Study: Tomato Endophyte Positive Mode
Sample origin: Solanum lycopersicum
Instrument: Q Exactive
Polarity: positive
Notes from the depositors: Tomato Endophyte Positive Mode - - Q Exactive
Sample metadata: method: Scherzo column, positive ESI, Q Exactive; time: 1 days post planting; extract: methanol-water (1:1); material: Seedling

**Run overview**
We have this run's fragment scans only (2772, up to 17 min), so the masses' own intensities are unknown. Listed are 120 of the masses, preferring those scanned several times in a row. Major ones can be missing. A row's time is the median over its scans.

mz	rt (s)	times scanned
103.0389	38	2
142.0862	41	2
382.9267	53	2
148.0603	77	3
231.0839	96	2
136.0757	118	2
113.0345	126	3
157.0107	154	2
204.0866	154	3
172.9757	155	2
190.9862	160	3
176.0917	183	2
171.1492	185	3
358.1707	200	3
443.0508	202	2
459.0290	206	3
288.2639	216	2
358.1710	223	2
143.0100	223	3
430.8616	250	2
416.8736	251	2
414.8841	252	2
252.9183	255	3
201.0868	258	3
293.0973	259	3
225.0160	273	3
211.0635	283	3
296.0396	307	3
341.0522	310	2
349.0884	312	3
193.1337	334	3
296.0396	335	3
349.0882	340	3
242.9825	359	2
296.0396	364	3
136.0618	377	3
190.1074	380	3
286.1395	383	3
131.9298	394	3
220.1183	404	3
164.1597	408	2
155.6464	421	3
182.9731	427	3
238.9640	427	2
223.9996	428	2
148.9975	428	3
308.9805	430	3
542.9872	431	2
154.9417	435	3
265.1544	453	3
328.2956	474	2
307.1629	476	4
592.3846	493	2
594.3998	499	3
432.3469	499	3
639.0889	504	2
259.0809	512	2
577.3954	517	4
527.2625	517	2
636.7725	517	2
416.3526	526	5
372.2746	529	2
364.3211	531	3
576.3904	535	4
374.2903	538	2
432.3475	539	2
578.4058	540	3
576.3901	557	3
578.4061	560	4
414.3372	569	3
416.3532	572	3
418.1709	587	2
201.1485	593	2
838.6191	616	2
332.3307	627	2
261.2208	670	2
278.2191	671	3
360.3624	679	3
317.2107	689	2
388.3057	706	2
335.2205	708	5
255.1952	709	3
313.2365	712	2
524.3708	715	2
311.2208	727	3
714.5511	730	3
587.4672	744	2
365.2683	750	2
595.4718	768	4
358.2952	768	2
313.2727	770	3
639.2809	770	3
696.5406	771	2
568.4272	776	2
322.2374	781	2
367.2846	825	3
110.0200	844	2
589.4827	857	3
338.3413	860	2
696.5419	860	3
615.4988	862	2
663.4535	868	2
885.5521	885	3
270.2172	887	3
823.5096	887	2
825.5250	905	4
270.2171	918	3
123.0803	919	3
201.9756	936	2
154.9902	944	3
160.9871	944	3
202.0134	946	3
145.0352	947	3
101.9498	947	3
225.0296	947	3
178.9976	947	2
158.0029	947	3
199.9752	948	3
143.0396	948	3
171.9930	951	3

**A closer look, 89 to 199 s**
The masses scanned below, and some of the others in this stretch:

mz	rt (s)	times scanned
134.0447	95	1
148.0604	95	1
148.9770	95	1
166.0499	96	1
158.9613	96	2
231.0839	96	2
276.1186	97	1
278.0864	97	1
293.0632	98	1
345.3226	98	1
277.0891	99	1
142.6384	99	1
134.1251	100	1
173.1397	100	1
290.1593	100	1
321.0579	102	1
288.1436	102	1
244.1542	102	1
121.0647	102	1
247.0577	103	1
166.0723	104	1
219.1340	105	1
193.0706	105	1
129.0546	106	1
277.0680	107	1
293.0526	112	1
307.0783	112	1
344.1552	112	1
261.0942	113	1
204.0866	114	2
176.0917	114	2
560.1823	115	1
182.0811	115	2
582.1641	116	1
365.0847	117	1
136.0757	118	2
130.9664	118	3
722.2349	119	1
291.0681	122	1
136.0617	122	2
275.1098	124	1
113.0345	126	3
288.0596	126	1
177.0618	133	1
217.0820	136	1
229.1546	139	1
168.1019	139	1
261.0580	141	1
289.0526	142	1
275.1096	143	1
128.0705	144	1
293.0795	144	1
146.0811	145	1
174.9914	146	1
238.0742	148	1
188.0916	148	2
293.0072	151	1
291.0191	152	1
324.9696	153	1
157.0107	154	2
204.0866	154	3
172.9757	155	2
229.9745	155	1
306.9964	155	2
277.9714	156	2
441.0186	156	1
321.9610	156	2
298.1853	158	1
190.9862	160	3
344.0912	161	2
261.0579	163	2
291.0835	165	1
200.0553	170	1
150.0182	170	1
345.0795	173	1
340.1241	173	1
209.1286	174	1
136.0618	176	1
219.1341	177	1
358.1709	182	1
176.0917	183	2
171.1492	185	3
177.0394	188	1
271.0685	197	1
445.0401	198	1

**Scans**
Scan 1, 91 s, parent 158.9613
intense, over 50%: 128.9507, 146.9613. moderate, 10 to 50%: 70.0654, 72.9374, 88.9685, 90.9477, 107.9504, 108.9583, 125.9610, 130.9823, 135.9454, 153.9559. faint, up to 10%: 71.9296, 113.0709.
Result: Reads as salt cluster ion.

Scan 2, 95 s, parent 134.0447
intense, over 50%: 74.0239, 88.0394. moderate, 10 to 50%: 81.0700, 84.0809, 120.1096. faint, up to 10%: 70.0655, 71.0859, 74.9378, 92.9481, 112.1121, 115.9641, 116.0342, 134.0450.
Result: [M+H]+ of C4H7NO4, probably Aspartic acid, NC(CC(=O)O)C(=O)O. Class: Carboxylic acids and derivatives.
Chance of each structure for C4H7NO4 [M+H]+: Aspartic acid, NC(CC(=O)O)C(=O)O: 0.85; 2-acetyloxy-2-aminoacetic acid, CC(=O)OC(N)C(=O)O: 0.03; none of these: 0.12
Assigned peaks: 134.0450 C4H8NO4+ precursor; 116.0342 C4H6NO3+; 88.0394 C3H6NO2+; 74.0239 C2H4NO2+

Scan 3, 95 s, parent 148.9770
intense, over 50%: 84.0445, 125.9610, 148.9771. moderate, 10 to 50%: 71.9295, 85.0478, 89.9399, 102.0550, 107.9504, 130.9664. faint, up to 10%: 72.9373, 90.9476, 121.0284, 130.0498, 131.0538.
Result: Likely iron adduct ion: FeC2H7NO3+.

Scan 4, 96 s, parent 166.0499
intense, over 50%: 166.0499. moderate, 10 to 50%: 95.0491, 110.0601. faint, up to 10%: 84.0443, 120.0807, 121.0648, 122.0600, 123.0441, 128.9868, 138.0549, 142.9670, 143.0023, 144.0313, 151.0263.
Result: C8H8NO3+; most likely C8H7NO3 as [M+H]+. No structure assigned.
Chance of each structure for C8H7NO3 [M+H]+: Coixol, COc1ccc2nc(O)oc2c1: 0.45; 5-methoxy-3H-1,3-benzoxazol-2-one, COc1ccc2oc(=O)[nH]c2c1: 0.11; none of these: 0.44
Assigned peaks: 166.0499 C8H8NO3+ precursor; 151.0263 C7H5NO3+•; 138.0549 C7H8NO2+; 123.0441 C7H7O2+; 122.0600 C7H8NO+; 110.0601 C6H8NO+; 95.0491 C6H7O+; 84.0443 C4H6NO+

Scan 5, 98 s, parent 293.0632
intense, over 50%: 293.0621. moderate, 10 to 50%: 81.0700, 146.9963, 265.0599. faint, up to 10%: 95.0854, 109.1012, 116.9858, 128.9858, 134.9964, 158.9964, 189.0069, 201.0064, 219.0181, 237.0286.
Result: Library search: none. No formula scored well. Fragments with one fitting formula: 109.1012 C8H13+, 95.0854 C7H11+, 81.0700 C6H9+.

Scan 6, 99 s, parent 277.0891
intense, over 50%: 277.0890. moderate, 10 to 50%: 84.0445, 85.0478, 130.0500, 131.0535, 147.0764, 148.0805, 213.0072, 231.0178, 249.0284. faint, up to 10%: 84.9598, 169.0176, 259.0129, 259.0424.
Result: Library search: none. No formula scored well. Fragments with one fitting formula: 147.0764 C5H11N2O3+, 130.0500 C5H8NO3+, 84.0445 C4H6NO+. Often a marker: 84.0445 (glutamate or glutamine fragment); isomers are possible.

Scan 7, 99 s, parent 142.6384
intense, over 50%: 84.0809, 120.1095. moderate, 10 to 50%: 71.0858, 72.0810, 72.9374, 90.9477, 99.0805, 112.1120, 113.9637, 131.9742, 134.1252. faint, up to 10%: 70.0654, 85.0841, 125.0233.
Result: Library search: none. No formula scored well.

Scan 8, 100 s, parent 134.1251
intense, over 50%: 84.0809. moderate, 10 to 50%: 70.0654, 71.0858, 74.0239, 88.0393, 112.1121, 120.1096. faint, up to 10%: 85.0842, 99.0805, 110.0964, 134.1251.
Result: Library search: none. No formula scored well.

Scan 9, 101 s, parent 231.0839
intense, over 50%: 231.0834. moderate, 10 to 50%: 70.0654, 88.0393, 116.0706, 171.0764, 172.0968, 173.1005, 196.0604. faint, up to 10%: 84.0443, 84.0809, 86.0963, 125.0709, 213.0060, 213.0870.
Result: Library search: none. No formula scored well. Fragments with one fitting formula: 171.0764 C7H11N2O3+, 125.0709 C6H9N2O+, 88.0393 C3H6NO2+, 84.0809 C5H10N+, 84.0443 C4H6NO+, 70.0654 C4H8N+. Often a marker: 70.0654 (proline immonium); isomers are possible.

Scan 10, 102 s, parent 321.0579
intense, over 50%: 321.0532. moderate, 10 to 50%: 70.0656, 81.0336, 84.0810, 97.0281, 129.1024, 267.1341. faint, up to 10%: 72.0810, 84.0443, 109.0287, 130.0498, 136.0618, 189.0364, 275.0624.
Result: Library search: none. No formula scored well. Fragments with one fitting formula: 136.0618 C5H6N5+, 130.0498 C5H8NO3+, 129.1024 C6H13N2O+, 109.0287 C6H5O2+, 84.0810 C5H10N+, 84.0443 C4H6NO+, 81.0336 C5H5O+, 72.0810 C4H10N+, 70.0656 C4H8N+. Often a marker: 136.0618 (protonated adenine), 84.0810 (lysine or pipecolate immonium), 84.0443 (glutamate or glutamine fragment); isomers are possible.

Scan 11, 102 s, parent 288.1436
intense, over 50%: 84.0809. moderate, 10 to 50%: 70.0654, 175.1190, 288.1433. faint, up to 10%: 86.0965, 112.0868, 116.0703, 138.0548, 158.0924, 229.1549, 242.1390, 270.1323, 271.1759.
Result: Ion formula probably C13H22NO6+. The call may need more than this one scan.

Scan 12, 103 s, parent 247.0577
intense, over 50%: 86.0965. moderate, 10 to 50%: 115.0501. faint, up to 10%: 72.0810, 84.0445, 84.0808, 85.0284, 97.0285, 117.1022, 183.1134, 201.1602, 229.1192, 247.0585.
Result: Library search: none. Candidate ion formulas, none certain: C9H15N2O2S2+, score 0.11. Fragments with one fitting formula: 115.0501 C4H7N2O2+, 86.0965 C5H12N+, 84.0808 C5H10N+, 84.0445 C4H6NO+, 72.0810 C4H10N+. Often a marker: 86.0965 (leucine or isoleucine immonium); isomers are possible.

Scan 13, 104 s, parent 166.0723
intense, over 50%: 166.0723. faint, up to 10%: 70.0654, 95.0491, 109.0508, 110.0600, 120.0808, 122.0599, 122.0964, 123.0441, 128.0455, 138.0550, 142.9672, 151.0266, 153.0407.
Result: C6H8N5O+; most likely C6H7N5O as [M+H]+. No structure assigned.

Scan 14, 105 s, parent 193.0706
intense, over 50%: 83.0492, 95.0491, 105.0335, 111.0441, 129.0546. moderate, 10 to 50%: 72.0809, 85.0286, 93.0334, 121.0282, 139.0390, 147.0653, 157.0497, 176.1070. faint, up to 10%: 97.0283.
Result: [M+H]+ of C7H12O6; probably Quinic acid, O=C(O)C1(O)CC(O)C(O)C(O)C1 or a near isomer. Class: Organooxygen compounds.
Chance of each structure for C7H12O6 [M+H]+: Quinic acid, O=C(O)C1(O)CC(O)C(O)C(O)C1: 0.46; [(3R,5R)-1,3,4,5-tetrahydroxycyclohexyl] formate, O=COC1(O)CC(O)C(O)C(O)C1: 0.10; 1,2,2,3-tetrahydroxycyclohexane-1-carboxylic acid, O=C(O)C1(O)CCCC(O)C1(O)O: 0.04; none of these: 0.40
Assigned peaks: 157.0497 C7H9O4+; 147.0653 C6H11O4+; 139.0390 C7H7O3+; 129.0546 C6H9O3+; 121.0282 C7H5O2+; 111.0441 C6H7O2+; 97.0283 C5H5O2+; 95.0491 C6H7O+; 93.0334 C6H5O+; 85.0286 C4H5O2+; 83.0492 C5H7O+

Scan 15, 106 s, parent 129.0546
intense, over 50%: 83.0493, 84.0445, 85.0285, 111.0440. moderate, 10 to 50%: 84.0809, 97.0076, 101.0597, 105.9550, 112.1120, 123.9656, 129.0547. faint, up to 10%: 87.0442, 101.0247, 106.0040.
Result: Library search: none. No formula scored well. Mass differences fit H2O to 111.0440, CO to 101.0597, CH2O2 to 83.0493. Fragments with one fitting formula: 111.0440 C6H7O2+, 101.0597 C5H9O2+, 87.0442 C4H7O2+, 85.0285 C4H5O2+, 84.0445 C4H6NO+, 83.0493 C5H7O+. Often a marker: 84.0445 (glutamate or glutamine fragment); isomers are possible.

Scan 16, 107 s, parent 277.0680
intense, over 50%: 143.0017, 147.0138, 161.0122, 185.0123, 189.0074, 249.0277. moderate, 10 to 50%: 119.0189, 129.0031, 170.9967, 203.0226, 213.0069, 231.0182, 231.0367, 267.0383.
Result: Likely calcium adduct ion: CaC6H18N2O6Na+.

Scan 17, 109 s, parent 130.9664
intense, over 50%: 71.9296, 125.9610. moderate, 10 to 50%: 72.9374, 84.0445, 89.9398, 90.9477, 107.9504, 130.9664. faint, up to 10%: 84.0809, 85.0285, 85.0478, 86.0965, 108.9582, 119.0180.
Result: Reads as inorganic or metal-containing ion.

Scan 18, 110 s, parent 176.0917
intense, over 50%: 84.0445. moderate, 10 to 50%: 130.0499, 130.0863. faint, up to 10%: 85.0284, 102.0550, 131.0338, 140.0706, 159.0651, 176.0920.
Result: [M+H]+ of C7H13NO4, probably Poly(gamma-ethyl L-glutamate), CCOC(=O)CCC(N)C(=O)O. Class: Carboxylic acids and derivatives.
Chance of each structure for C7H13NO4 [M+H]+: Poly(gamma-ethyl L-glutamate), CCOC(=O)CCC(N)C(=O)O: 0.77; none of these: 0.23
Assigned peaks: 176.0920 C7H14NO4+ precursor; 131.0338 C5H7O4+; 130.0863 C6H12NO2+; 130.0499 C5H8NO3+; 85.0284 C4H5O2+; 84.0445 C4H6NO+

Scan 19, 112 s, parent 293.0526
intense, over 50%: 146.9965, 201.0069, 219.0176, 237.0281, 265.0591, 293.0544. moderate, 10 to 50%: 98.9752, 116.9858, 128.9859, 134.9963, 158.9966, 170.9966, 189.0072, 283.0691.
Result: Likely calcium adduct ion: CaC9H17O8+.

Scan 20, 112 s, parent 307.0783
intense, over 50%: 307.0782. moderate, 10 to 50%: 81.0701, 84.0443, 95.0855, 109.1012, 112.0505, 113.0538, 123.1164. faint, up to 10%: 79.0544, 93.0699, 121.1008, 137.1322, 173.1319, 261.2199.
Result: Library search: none. No formula scored well. Fragments with one fitting formula: 123.1164 C9H15+, 121.1008 C9H13+, 112.0505 C4H6N3O+, 109.1012 C8H13+, 95.0855 C7H11+, 93.0699 C7H9+, 84.0443 C4H6NO+, 81.0701 C6H9+, 79.0544 C6H7+. Often a marker: 84.0443 (glutamate or glutamine fragment); isomers are possible.

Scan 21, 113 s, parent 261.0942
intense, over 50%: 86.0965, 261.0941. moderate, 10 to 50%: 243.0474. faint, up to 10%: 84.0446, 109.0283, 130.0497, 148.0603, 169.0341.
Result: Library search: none. No formula scored well. Fragments with one fitting formula: 130.0497 C5H8NO3+, 86.0965 C5H12N+, 84.0446 C4H6NO+. Often a marker: 86.0965 (leucine or isoleucine immonium); isomers are possible.

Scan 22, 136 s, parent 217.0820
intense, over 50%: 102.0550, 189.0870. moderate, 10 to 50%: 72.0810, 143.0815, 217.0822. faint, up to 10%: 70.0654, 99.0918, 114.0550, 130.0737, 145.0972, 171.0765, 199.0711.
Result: C8H13N2O5+; most likely C8H12N2O5 as [M+H]+. No structure assigned. Class: Carboxylic acids and derivatives.
Chance of each structure: 2-[4-(carboxymethyl)-3-oxopiperazin-1-yl]acetic acid, O=C(O)CN1CCN(CC(=O)O)C(=O)C1 as [M+H]+: 0.22; Ethylenediaminetriacetic acid, O=C(O)CNCCN(CC(=O)O)CC(=O)O as [M+H-H2O]+: 0.11; none of these: 0.67
Assigned peaks: 217.0822 C8H13N2O5+ precursor; 189.0870 C7H13N2O4+; 171.0765 C7H11N2O3+; 143.0815 C6H11N2O2+; 102.0550 C4H8NO2+; 72.0810 C4H10N+; 70.0654 C4H8N+

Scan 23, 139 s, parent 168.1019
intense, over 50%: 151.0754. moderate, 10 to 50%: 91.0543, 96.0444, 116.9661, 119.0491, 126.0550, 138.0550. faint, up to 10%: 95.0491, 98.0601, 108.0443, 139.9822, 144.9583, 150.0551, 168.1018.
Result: C9H14NO2+; most likely C9H13NO2 as [M+H]+. No structure assigned. Class: Phenols.
Chance of each structure for C9H13NO2 [M+H]+: 5-(2-Aminoethyl)-2-methoxyphenol, COc1ccc(CCN)cc1O: 0.44; 3-methoxytyramine, COc1cc(CCN)ccc1O: 0.06; none of these: 0.50
Assigned peaks: 168.1018 C9H14NO2+ precursor; 151.0754 C9H11O2+; 138.0550 C7H8NO2+; 126.0550 C6H8NO2+; 119.0491 C8H7O+; 108.0443 C6H6NO+; 98.0601 C5H8NO+; 96.0444 C5H6NO+; 95.0491 C6H7O+; 91.0543 C7H7+

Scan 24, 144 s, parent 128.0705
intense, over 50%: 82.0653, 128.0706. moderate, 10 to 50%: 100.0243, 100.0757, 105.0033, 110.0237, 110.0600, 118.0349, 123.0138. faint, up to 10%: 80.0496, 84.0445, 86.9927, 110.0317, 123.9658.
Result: Composition C6H10NO2+; not identified further.

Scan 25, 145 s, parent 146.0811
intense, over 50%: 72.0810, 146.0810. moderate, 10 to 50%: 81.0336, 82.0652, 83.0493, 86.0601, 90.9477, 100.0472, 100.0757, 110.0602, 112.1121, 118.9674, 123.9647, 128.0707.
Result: Composition C6H12NO3+; not identified further.
Assigned peaks: 146.0810 C6H12NO3+ precursor; 128.0707 C6H10NO2+; 110.0602 C6H8NO+; 100.0757 C5H10NO+; 86.0601 C4H8NO+; 83.0493 C5H7O+; 82.0652 C5H8N+; 81.0336 C5H5O+; 72.0810 C4H10N+

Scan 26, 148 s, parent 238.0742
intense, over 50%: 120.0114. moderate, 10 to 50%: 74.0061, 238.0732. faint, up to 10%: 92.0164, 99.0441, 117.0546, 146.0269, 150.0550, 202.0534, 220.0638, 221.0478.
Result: C8H16NO5S+; most likely C8H15NO5S as [M+H]+. No structure assigned. Class: Carboxylic acids and derivatives.
Chance of each structure for C8H15NO5S [M+H]+: CC(C(=O)O)C(O)CSCC(N)C(=O)O (in silico): 0.07; CC(O)C(C)(SCC(N)C(=O)O)C(=O)O (in silico): 0.05; none of these: 0.88
Assigned peaks: 238.0732 C8H16NO5S+ precursor; 150.0550 C8H8NO2+; 120.0114 C3H6NO2S+; 74.0061 C2H4NS+

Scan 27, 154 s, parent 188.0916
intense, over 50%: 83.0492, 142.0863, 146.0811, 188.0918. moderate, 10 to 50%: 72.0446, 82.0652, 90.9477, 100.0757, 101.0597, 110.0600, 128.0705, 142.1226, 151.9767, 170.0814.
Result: C8H14NO4+; most likely C8H13NO4 as [M+H]+. No structure assigned.
Assigned peaks: 188.0918 C8H14NO4+ precursor; 170.0814 C8H12NO3+; 146.0811 C6H12NO3+; 142.0863 C7H12NO2+; 128.0705 C6H10NO2+; 110.0600 C6H8NO+; 101.0597 C5H9O2+; 100.0757 C5H10NO+; 83.0492 C5H7O+; 82.0652 C5H8N+; 72.0446 C3H6NO+

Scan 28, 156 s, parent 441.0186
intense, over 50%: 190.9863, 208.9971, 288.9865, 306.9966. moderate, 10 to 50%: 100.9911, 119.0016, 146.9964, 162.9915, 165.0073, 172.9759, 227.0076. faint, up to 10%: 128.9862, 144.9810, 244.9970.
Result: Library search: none. Candidate ion formulas, none certain: C11H13N4O13S+, score 0.09.

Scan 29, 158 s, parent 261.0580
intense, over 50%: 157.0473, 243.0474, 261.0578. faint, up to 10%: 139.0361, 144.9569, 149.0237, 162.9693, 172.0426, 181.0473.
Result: C8H14NaO8+; most likely C8H14O8 as [M+Na]+. No structure assigned.
Chance of each structure for C8H14O8 [M+Na]+: 3-Deoxy-manno-oct-2-ulosonic acid, O=C(O)C1(O)CC(O)C(O)C(C(O)CO)O1: 0.29; O=C(O)C1(O)CC(O)C(C(O)C(O)CO)O1: 0.04; CC(O)C(O)C(O)C(O)C(O)C(=O)C(=O)O (in silico): 0.03; none of these: 0.64
Assigned peaks: 261.0578 C8H14NaO8+ precursor; 243.0474 C8H12NaO7+; 181.0473 C7H10NaO4+; 157.0473 C5H10NaO4+; 139.0361 C5H8NaO3+

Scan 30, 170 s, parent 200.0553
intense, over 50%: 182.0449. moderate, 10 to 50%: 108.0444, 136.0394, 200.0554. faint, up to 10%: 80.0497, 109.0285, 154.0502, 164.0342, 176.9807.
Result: C8H10NO5+; most likely C8H9NO5 as [M+H]+. No structure assigned.
Chance of each structure for C8H9NO5 [M+H]+: 3-hydroxy-4,5-bis(hydroxymethyl)pyridine-2-carboxylic acid, O=C(O)c1ncc(CO)c(CO)c1O: 0.14; none of these: 0.86
Assigned peaks: 200.0554 C8H10NO5+ precursor; 182.0449 C8H8NO4+; 164.0342 C8H6NO3+; 154.0502 C7H8NO3+; 136.0394 C7H6NO2+; 108.0444 C6H6NO+; 80.0497 C5H6N+

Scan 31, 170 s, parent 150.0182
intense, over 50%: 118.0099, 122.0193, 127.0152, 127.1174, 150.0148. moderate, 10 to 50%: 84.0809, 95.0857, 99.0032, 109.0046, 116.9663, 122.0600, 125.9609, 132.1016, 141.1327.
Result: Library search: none. No formula scored well.

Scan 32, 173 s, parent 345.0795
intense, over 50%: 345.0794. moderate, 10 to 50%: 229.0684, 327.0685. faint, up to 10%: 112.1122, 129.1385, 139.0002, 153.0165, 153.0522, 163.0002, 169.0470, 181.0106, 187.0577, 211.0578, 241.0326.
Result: C12H18NaO10+; most likely C12H18O10 as [M+Na]+. No structure assigned.
Chance of each structure for C12H18O10 [M+Na]+: Lepidimoic acid, CC1OC(O)C(OC2OC(C(=O)O)=CC(O)C2O)C(O)C1O: 0.37; CC(O)C(O)C(O)C(C=O)OC1OC(C(=O)O)=CC(O)C1O: 0.14; CC(O)C1OC(O)C(OC2OC(C(=O)O)=CC(O)C2O)C1O: 0.04; none of these: 0.45
Assigned peaks: 345.0794 C12H18NaO10+ precursor; 327.0685 C12H16NaO9+; 229.0684 C8H14NaO6+; 211.0578 C8H12NaO5+; 153.0522 C6H10NaO3+; 153.0165 C5H6NaO4+; 139.0002 C4H4NaO4+

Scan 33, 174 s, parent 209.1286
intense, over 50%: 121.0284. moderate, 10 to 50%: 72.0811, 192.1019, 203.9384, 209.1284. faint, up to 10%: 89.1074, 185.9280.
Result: Composition C11H17N2O2+; not identified further. Class: Benzene and substituted derivatives.
Assigned peaks: 209.1284 C11H17N2O2+ precursor; 192.1019 C11H14NO2+; 121.0284 C7H5O2+; 89.1074 C4H13N2+; 72.0811 C4H10N+

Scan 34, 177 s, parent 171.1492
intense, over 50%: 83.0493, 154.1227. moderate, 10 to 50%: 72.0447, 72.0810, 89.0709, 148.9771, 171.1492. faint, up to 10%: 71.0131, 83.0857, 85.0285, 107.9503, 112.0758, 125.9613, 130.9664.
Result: C9H19N2O+; most likely C9H18N2O as [M+H]+. No structure assigned.
Chance of each structure for C9H18N2O [M+H]+: N-(4-aminobutyl)-3-methylbut-2-enamide, CC(C)=CC(=O)NCCCCN: 0.36; N-(4-aminobutyl)-2-methylbut-2-enamide, CC=C(C)C(=O)NCCCCN: 0.12; none of these: 0.52
Assigned peaks: 171.1492 C9H19N2O+ precursor; 154.1227 C9H16NO+; 112.0758 C6H10NO+; 89.0709 C3H9N2O+; 83.0857 C6H11+; 83.0493 C5H7O+; 72.0810 C4H10N+; 72.0447 C3H6NO+

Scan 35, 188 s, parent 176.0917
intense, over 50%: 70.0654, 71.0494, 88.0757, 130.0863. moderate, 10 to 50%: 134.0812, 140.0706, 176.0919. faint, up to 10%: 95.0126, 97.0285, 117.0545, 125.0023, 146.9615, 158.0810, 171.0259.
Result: C7H14NO4+; most likely C7H13NO4 as [M+H]+. No structure assigned.
Chance of each structure for C7H13NO4 [M+H]+: 5-acetamido-2-hydroxypentanoic acid, CC(=O)NCCCC(O)C(=O)O: 0.11; 2-acetamido-5-hydroxypentanoic acid, CC(=O)NC(CCCO)C(=O)O (in silico): 0.07; none of these: 0.82
Assigned peaks: 176.0919 C7H14NO4+ precursor; 158.0810 C7H12NO3+; 140.0706 C7H10NO2+; 134.0812 C5H12NO3+; 130.0863 C6H12NO2+; 117.0545 C5H9O3+; 97.0285 C5H5O2+; 95.0126 C5H3O2+; 88.0757 C4H10NO+; 71.0494 C4H7O+; 70.0654 C4H8N+

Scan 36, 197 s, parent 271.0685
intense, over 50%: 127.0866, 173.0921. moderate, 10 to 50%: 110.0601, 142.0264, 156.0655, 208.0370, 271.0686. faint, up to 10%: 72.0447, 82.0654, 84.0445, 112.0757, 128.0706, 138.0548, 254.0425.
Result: Level 3: related to the [M+H]+ ion of a known compound, O=C(O)CCC(NCCOP(=O)(O)O)C(=O)O, with +HN -O (-0.9840 Da). That gives C7H15N2O7P ([M+H]+). The link is tentative.
Assigned peaks: 271.0686 C7H16N2O7P+ precursor; 254.0425 C7H13NO7P+; 173.0921 C7H13N2O3+; 128.0706 C6H10NO2+; 127.0866 C6H11N2O+; 110.0601 C6H8NO+; 84.0445 C4H6NO+; 82.0654 C5H8N+

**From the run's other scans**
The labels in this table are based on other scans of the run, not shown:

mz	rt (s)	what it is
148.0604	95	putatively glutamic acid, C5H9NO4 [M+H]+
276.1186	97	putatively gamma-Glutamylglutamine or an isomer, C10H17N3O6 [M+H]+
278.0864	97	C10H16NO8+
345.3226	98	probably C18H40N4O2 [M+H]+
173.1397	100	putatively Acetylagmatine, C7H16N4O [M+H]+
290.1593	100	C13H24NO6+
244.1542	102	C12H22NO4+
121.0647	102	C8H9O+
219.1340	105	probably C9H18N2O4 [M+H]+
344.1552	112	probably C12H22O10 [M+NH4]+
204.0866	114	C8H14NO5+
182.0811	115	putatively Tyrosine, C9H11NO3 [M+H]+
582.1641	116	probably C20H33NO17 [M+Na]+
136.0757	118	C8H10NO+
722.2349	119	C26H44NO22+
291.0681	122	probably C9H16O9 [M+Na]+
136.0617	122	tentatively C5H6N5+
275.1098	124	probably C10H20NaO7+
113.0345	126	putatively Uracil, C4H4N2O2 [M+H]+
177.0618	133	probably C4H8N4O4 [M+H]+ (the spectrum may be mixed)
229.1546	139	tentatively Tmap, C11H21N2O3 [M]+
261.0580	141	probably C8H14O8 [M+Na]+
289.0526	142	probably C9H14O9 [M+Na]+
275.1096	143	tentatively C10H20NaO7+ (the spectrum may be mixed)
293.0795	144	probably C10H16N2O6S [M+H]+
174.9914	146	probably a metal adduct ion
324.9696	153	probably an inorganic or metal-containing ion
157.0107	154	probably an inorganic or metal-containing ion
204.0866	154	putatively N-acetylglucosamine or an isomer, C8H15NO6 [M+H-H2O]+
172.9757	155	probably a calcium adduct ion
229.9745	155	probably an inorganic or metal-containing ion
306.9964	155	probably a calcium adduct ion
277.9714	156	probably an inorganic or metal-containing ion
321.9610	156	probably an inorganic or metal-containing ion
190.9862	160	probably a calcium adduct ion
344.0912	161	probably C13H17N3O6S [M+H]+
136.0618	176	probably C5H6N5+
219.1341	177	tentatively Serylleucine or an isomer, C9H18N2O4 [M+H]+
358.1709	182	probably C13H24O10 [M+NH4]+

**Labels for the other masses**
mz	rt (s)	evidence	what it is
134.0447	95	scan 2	likely Aspartic acid, C4H7NO4 [M+H]+
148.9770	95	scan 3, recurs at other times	probably an iron adduct ion (perhaps background, or a peak's tail)
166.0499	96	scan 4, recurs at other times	probably C8H7NO3 [M+H]+ (perhaps background, or a peak's tail)
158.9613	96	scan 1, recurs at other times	probably a salt cluster ion (perhaps background, or a peak's tail)
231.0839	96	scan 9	unknown
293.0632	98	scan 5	unknown
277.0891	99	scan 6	unknown
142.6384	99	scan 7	unknown
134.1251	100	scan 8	unknown
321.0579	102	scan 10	unknown
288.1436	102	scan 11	tentatively C13H22NO6+
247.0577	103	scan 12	unknown
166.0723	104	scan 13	probably C6H7N5O [M+H]+
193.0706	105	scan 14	likely Quinic acid or an isomer, C7H12O6 [M+H]+
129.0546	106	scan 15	unknown
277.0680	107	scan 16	probably a calcium adduct ion
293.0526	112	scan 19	probably a calcium adduct ion
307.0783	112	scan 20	unknown
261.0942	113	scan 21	unknown
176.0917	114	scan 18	likely Poly(gamma-ethyl L-glutamate), C7H13NO4 [M+H]+
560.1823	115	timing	probably [M+H]+ of the molecule that gives 582.1641 (C20H33NO17)
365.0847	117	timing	probably [M+K]+ of the molecule that gives 344.1552 (C12H22O10)
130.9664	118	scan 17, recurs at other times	probably an inorganic or metal-containing ion (perhaps background, or a peak's tail)
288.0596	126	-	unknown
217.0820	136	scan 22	probably C8H12N2O5 [M+H]+
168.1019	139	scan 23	probably C9H13NO2 [M+H]+
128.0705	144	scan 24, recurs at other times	probably C6H10NO2+ (perhaps background, or a peak's tail)
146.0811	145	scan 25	C6H12NO3+
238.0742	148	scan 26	probably C8H15NO5S [M+H]+
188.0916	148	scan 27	probably C8H13NO4 [M+H]+
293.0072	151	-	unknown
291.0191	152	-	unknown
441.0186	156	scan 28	unknown
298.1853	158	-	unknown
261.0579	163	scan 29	probably C8H14O8 [M+Na]+
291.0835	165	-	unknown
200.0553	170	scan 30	probably C8H9NO5 [M+H]+
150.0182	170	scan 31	unknown
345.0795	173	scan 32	probably C12H18O10 [M+Na]+
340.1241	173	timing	probably [M+NH4]+ of the molecule that gives 345.0795 (C12H18O10)
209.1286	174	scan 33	C11H17N2O2+
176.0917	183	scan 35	probably C7H13NO4 [M+H]+
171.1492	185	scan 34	probably C9H18N2O [M+H]+
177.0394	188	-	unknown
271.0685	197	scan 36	probably C7H15N2O7P [M+H]+
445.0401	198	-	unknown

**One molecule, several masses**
- At 112 s, 2 masses probably come from one molecule, C12H22O10: 344.1552 [M+NH4]+ and 365.0847 [M+K]+.
- At 116 s, 2 masses probably come from one molecule, C20H33NO17: 582.1641 [M+Na]+ and 560.1823 [M+H]+.
- At 173 s, 2 masses probably come from one molecule, C12H18O10: 345.0795 [M+Na]+ and 340.1241 [M+NH4]+.